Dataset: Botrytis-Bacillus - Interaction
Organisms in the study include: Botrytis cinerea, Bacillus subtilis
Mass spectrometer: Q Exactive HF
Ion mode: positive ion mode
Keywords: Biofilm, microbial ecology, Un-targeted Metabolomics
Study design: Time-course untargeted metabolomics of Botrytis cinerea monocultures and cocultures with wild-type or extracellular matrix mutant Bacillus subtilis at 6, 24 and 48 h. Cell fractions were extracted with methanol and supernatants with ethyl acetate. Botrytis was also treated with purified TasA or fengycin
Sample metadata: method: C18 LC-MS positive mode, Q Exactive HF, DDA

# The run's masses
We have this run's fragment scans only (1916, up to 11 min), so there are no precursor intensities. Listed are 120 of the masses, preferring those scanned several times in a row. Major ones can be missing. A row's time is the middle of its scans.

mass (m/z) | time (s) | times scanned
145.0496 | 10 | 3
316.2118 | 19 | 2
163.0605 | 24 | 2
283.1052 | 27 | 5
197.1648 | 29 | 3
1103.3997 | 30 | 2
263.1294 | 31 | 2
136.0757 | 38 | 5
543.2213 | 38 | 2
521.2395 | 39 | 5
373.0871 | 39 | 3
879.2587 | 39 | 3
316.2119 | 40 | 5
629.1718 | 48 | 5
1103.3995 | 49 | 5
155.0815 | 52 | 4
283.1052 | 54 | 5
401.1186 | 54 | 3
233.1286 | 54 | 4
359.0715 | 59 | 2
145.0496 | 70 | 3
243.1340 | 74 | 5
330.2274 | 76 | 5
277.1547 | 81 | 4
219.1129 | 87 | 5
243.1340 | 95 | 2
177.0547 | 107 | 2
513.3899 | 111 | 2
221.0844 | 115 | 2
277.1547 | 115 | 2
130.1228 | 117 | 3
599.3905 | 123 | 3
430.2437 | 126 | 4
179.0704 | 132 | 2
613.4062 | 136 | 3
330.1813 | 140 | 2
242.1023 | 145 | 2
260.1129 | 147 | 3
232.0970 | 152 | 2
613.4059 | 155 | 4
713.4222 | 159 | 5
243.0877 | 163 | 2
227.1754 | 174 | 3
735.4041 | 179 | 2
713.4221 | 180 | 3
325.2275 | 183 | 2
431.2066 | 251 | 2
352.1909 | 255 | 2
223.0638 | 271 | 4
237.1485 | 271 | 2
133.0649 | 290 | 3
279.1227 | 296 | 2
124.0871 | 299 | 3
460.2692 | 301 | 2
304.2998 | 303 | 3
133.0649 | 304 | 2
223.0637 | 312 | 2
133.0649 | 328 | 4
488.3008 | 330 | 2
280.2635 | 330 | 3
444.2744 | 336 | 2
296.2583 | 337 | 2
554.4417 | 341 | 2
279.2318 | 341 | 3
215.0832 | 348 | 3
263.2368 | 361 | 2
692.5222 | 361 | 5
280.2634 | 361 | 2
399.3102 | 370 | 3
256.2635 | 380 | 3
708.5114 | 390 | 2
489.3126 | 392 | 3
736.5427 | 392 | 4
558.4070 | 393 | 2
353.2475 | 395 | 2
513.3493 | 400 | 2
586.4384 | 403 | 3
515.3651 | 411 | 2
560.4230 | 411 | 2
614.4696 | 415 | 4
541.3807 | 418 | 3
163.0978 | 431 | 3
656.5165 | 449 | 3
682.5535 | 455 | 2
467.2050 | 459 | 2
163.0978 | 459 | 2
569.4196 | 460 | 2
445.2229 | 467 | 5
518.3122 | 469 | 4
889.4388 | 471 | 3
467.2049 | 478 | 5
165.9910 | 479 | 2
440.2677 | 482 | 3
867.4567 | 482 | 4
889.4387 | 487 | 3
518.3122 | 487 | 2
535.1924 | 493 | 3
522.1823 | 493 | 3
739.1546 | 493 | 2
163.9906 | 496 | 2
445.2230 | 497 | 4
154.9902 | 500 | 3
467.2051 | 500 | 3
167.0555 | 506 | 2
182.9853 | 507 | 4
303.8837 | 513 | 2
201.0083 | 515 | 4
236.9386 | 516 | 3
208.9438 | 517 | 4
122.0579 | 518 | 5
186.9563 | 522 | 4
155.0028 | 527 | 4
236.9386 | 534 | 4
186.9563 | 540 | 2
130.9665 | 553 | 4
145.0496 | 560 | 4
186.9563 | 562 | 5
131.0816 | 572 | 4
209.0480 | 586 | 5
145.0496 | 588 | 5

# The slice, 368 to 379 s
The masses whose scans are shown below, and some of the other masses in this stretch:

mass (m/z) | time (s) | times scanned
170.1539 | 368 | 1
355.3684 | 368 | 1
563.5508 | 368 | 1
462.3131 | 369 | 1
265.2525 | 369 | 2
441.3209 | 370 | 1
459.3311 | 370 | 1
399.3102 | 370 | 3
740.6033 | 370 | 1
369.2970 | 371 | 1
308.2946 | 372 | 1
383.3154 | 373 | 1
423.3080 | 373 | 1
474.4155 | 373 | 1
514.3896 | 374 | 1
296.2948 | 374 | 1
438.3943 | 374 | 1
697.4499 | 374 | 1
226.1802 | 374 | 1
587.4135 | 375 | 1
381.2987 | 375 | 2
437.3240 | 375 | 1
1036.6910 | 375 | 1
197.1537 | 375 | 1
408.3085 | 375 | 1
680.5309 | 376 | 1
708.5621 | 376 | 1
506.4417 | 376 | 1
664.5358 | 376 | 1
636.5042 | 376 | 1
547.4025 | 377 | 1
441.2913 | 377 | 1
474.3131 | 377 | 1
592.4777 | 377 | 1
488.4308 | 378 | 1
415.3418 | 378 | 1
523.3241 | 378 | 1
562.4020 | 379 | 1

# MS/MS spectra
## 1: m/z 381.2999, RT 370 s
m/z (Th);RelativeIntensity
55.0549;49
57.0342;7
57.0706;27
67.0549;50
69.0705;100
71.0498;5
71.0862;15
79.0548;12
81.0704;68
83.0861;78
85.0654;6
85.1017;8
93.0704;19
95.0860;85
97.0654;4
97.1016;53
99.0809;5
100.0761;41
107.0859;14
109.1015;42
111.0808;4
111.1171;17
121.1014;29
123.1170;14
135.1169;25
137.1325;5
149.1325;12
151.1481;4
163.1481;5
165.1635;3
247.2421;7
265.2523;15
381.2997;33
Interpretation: Ion formula probably C23H41O4+.

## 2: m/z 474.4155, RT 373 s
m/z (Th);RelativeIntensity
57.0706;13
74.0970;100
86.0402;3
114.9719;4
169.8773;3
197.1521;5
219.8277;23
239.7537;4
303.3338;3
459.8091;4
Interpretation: Fragments with one fitting formula: 74.0970 C4H12N+. Ranked ion formulas (unconfirmed): C27H56NO5+ 0.34.

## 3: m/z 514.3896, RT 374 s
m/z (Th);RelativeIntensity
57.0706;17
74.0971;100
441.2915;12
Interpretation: Ion formula probably C32H52NO4+. This scan alone may not settle the call.

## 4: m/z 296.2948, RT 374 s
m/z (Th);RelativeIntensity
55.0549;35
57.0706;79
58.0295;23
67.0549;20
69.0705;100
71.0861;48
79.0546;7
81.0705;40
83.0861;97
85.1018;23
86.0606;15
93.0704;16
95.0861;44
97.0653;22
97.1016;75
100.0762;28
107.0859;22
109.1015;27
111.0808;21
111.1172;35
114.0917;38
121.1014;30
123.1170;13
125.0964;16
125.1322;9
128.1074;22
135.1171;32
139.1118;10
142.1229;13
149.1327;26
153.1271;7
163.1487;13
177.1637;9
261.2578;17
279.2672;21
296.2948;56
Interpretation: Ion formula C19H38NO+; adduct and structure open.

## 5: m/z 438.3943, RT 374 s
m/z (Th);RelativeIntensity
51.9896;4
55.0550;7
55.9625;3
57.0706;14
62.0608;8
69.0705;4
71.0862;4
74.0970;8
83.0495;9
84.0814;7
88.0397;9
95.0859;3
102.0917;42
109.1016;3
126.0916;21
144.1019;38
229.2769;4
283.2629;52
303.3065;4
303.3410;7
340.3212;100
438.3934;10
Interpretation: Ion formula probably C27H52NO3+.
Ranked candidates for C27H51NO3 [M+H]+: CCCCCCCCCCCCCCCC(=O)OCCN1C(C)(C)CC(=O)CC1(C)C (in silico) (0.13) | something else (0.87)

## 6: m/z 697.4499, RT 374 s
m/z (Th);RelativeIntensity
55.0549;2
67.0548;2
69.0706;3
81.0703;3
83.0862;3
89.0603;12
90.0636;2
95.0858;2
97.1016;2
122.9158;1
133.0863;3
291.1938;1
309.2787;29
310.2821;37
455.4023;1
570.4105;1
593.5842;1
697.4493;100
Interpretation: Fragments with one fitting formula: 133.0863 C6H13O3+, 89.0603 C4H9O2+, 83.0862 C6H11+, 81.0703 C6H9+, 67.0548 C5H7+. Possible markers: 89.0603 (polyethylene glycol unit).

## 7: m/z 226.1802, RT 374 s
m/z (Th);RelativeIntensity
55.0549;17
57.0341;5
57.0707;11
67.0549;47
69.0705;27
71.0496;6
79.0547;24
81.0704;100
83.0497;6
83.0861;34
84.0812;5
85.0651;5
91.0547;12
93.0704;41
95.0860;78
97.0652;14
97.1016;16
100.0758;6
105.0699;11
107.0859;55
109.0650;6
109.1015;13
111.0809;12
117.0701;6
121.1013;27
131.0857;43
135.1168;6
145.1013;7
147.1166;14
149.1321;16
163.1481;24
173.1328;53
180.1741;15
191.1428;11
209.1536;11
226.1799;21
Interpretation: Ion formula C13H24NO2+; adduct and structure open.

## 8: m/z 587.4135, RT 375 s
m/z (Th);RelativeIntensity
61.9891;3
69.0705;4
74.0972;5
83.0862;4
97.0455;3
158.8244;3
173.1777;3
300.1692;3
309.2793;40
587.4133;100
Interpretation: Fragments with one fitting formula: 83.0862 C6H11+, 69.0705 C5H9+.

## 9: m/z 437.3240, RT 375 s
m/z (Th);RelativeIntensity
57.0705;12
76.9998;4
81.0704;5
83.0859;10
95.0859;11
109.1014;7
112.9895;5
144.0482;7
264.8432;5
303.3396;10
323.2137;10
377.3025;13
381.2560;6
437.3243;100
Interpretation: Losses from the precursor: C2H4O2 to 377.3025. Tentatively 2-[2-(2-hydroxyethoxy)ethoxy]ethyl (Z)-octadec-9-enoate, CCCCCCCCC=CCCCCCCCC(=O)OCCOCCOCCO or a related isomer (C24H46O5, [M+Na]+). Likely class: Fatty Acyls. Another ion of the same compound would help confirm this.

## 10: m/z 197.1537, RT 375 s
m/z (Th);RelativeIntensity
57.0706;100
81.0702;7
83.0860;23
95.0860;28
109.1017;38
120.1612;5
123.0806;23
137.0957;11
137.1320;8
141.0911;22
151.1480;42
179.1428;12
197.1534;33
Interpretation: Ion C12H21O2+, likely [M+H]+ of C12H20O2; structure open.
Ranked candidates for C12H20O2 [M+H]+: 3,4,5-Trimethyl-5-pentyl-5H-furan-2-one, CCCCCC1(C)OC(=O)C(C)=C1C (0.05) | 5-(2,2-dimethylpropyl)-2,2,4-trimethylfuran-3-one, CC1=C(CC(C)(C)C)OC(C)(C)C1=O (0.04) | 2,4-ditert-butyl-2H-furan-5-one, CC(C)(C)C1=CC(C(C)(C)C)OC1=O (0.03) | 2,3-ditert-butyl-2H-furan-5-one, CC(C)(C)C1=CC(=O)OC1C(C)(C)C (0.03) | something else (0.85)

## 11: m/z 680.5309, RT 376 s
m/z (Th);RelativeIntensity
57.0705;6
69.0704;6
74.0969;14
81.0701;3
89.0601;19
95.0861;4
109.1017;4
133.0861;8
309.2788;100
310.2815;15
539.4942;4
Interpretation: Ion C36H74NO10+, likely [M+NH4]+ of C36H70O10; structure open.
Ranked candidates for C36H70O10 [M+NH4]+: CCCCCCCCC=CCCCCCCCC(=O)OCCOCCOCCOCCOCCOCCOCCOCCOCC (in silico) (0.20) | something else (0.80)

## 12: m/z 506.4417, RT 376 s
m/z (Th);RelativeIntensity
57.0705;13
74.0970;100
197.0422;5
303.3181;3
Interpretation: Ion formula probably C28H60NO6+. Another ion of the same compound would help confirm this.

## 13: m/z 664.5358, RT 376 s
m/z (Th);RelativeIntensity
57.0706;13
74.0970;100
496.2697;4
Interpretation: Ion formula probably C36H74NO9+. Another ion of the same compound would help confirm this.

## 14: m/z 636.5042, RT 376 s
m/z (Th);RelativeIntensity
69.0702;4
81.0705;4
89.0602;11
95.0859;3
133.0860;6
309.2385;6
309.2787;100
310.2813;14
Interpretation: Ion C34H70NO9+, likely [M+NH4]+ of C34H66O9; structure open.
Ranked candidates for C34H66O9 [M+NH4]+: CCCCCCCCC=CCCCCCCCC(=O)OCCOCCOCCOCCOCCOCCOCCOCC (in silico) (0.20) | something else (0.80)

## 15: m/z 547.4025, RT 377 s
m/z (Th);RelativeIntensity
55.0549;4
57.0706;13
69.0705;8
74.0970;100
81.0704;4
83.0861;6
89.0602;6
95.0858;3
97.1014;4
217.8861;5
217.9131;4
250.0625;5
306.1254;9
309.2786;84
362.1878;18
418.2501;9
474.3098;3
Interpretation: Fragments with one fitting formula: 89.0602 C4H9O2+, 83.0861 C6H11+, 74.0970 C4H12N+, 69.0705 C5H9+.

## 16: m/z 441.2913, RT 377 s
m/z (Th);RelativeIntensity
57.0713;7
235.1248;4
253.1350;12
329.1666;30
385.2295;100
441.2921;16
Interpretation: Losses from the precursor: C4H8 to 385.2295. Ranked ion formulas (unconfirmed): C28H42O2P+ 0.14.

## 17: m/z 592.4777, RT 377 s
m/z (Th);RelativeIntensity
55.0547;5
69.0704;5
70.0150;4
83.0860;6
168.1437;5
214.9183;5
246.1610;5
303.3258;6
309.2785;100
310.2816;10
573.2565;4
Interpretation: Ion C32H66NO8+, likely [M+NH4]+ of C32H62O8; structure open. Likely class: Fatty Acyls.
Ranked candidates for C32H62O8 [M+NH4]+: CCCCCCCCC=CCCCCCCCC(=O)OCCOCCOCCOCCOCCOCCOCC (in silico) (0.20) | something else (0.80)

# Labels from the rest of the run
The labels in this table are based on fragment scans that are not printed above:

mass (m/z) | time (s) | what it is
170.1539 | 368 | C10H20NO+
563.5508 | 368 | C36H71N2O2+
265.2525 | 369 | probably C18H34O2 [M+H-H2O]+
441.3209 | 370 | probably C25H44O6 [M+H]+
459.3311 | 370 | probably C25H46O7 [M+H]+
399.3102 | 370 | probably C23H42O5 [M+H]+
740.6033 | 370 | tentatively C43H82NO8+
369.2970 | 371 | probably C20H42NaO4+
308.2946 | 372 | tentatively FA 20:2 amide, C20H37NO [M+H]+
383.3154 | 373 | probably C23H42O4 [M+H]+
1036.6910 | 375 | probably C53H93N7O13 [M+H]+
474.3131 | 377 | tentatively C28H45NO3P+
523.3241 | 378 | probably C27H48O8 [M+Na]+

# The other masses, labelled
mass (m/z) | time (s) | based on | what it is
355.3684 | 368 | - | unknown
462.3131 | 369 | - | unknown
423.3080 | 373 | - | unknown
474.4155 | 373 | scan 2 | unknown
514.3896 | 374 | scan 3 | tentatively C32H52NO4+
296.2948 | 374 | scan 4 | C19H38NO+
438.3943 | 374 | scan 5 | tentatively C27H52NO3+
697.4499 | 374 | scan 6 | unknown
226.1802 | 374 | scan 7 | C13H24NO2+
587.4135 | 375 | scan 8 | unknown
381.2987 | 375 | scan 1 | tentatively C23H41O4+
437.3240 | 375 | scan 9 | tentatively 2-[2-(2-hydroxyethoxy)ethoxy]ethyl (Z)-octadec-9-enoate or an isomer, C24H46O5 [M+Na]+, usually a lab contaminant
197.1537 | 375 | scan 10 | probably C12H20O2 [M+H]+
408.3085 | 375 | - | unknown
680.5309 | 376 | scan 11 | probably C36H70O10 [M+NH4]+
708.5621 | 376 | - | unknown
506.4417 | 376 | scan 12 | tentatively C28H60NO6+
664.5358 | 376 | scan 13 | tentatively C36H74NO9+
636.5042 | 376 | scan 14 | probably C34H66O9 [M+NH4]+
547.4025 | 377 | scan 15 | unknown
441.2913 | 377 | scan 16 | unknown
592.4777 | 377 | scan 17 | probably C32H62O8 [M+NH4]+
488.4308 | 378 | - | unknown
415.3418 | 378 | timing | probably [M+H]+ of the molecule that gives 437.3240 (C24H46O5), usually a lab contaminant
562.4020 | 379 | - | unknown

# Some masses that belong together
- At 375 s, 2 masses probably come from one molecule, tentatively 2-[2-(2-hydroxyethoxy)ethoxy]ethyl (Z)-octadec-9-enoate or an isomer (C24H46O5), usually a lab contaminant: 437.3240 [M+Na]+ and 415.3418 [M+H]+.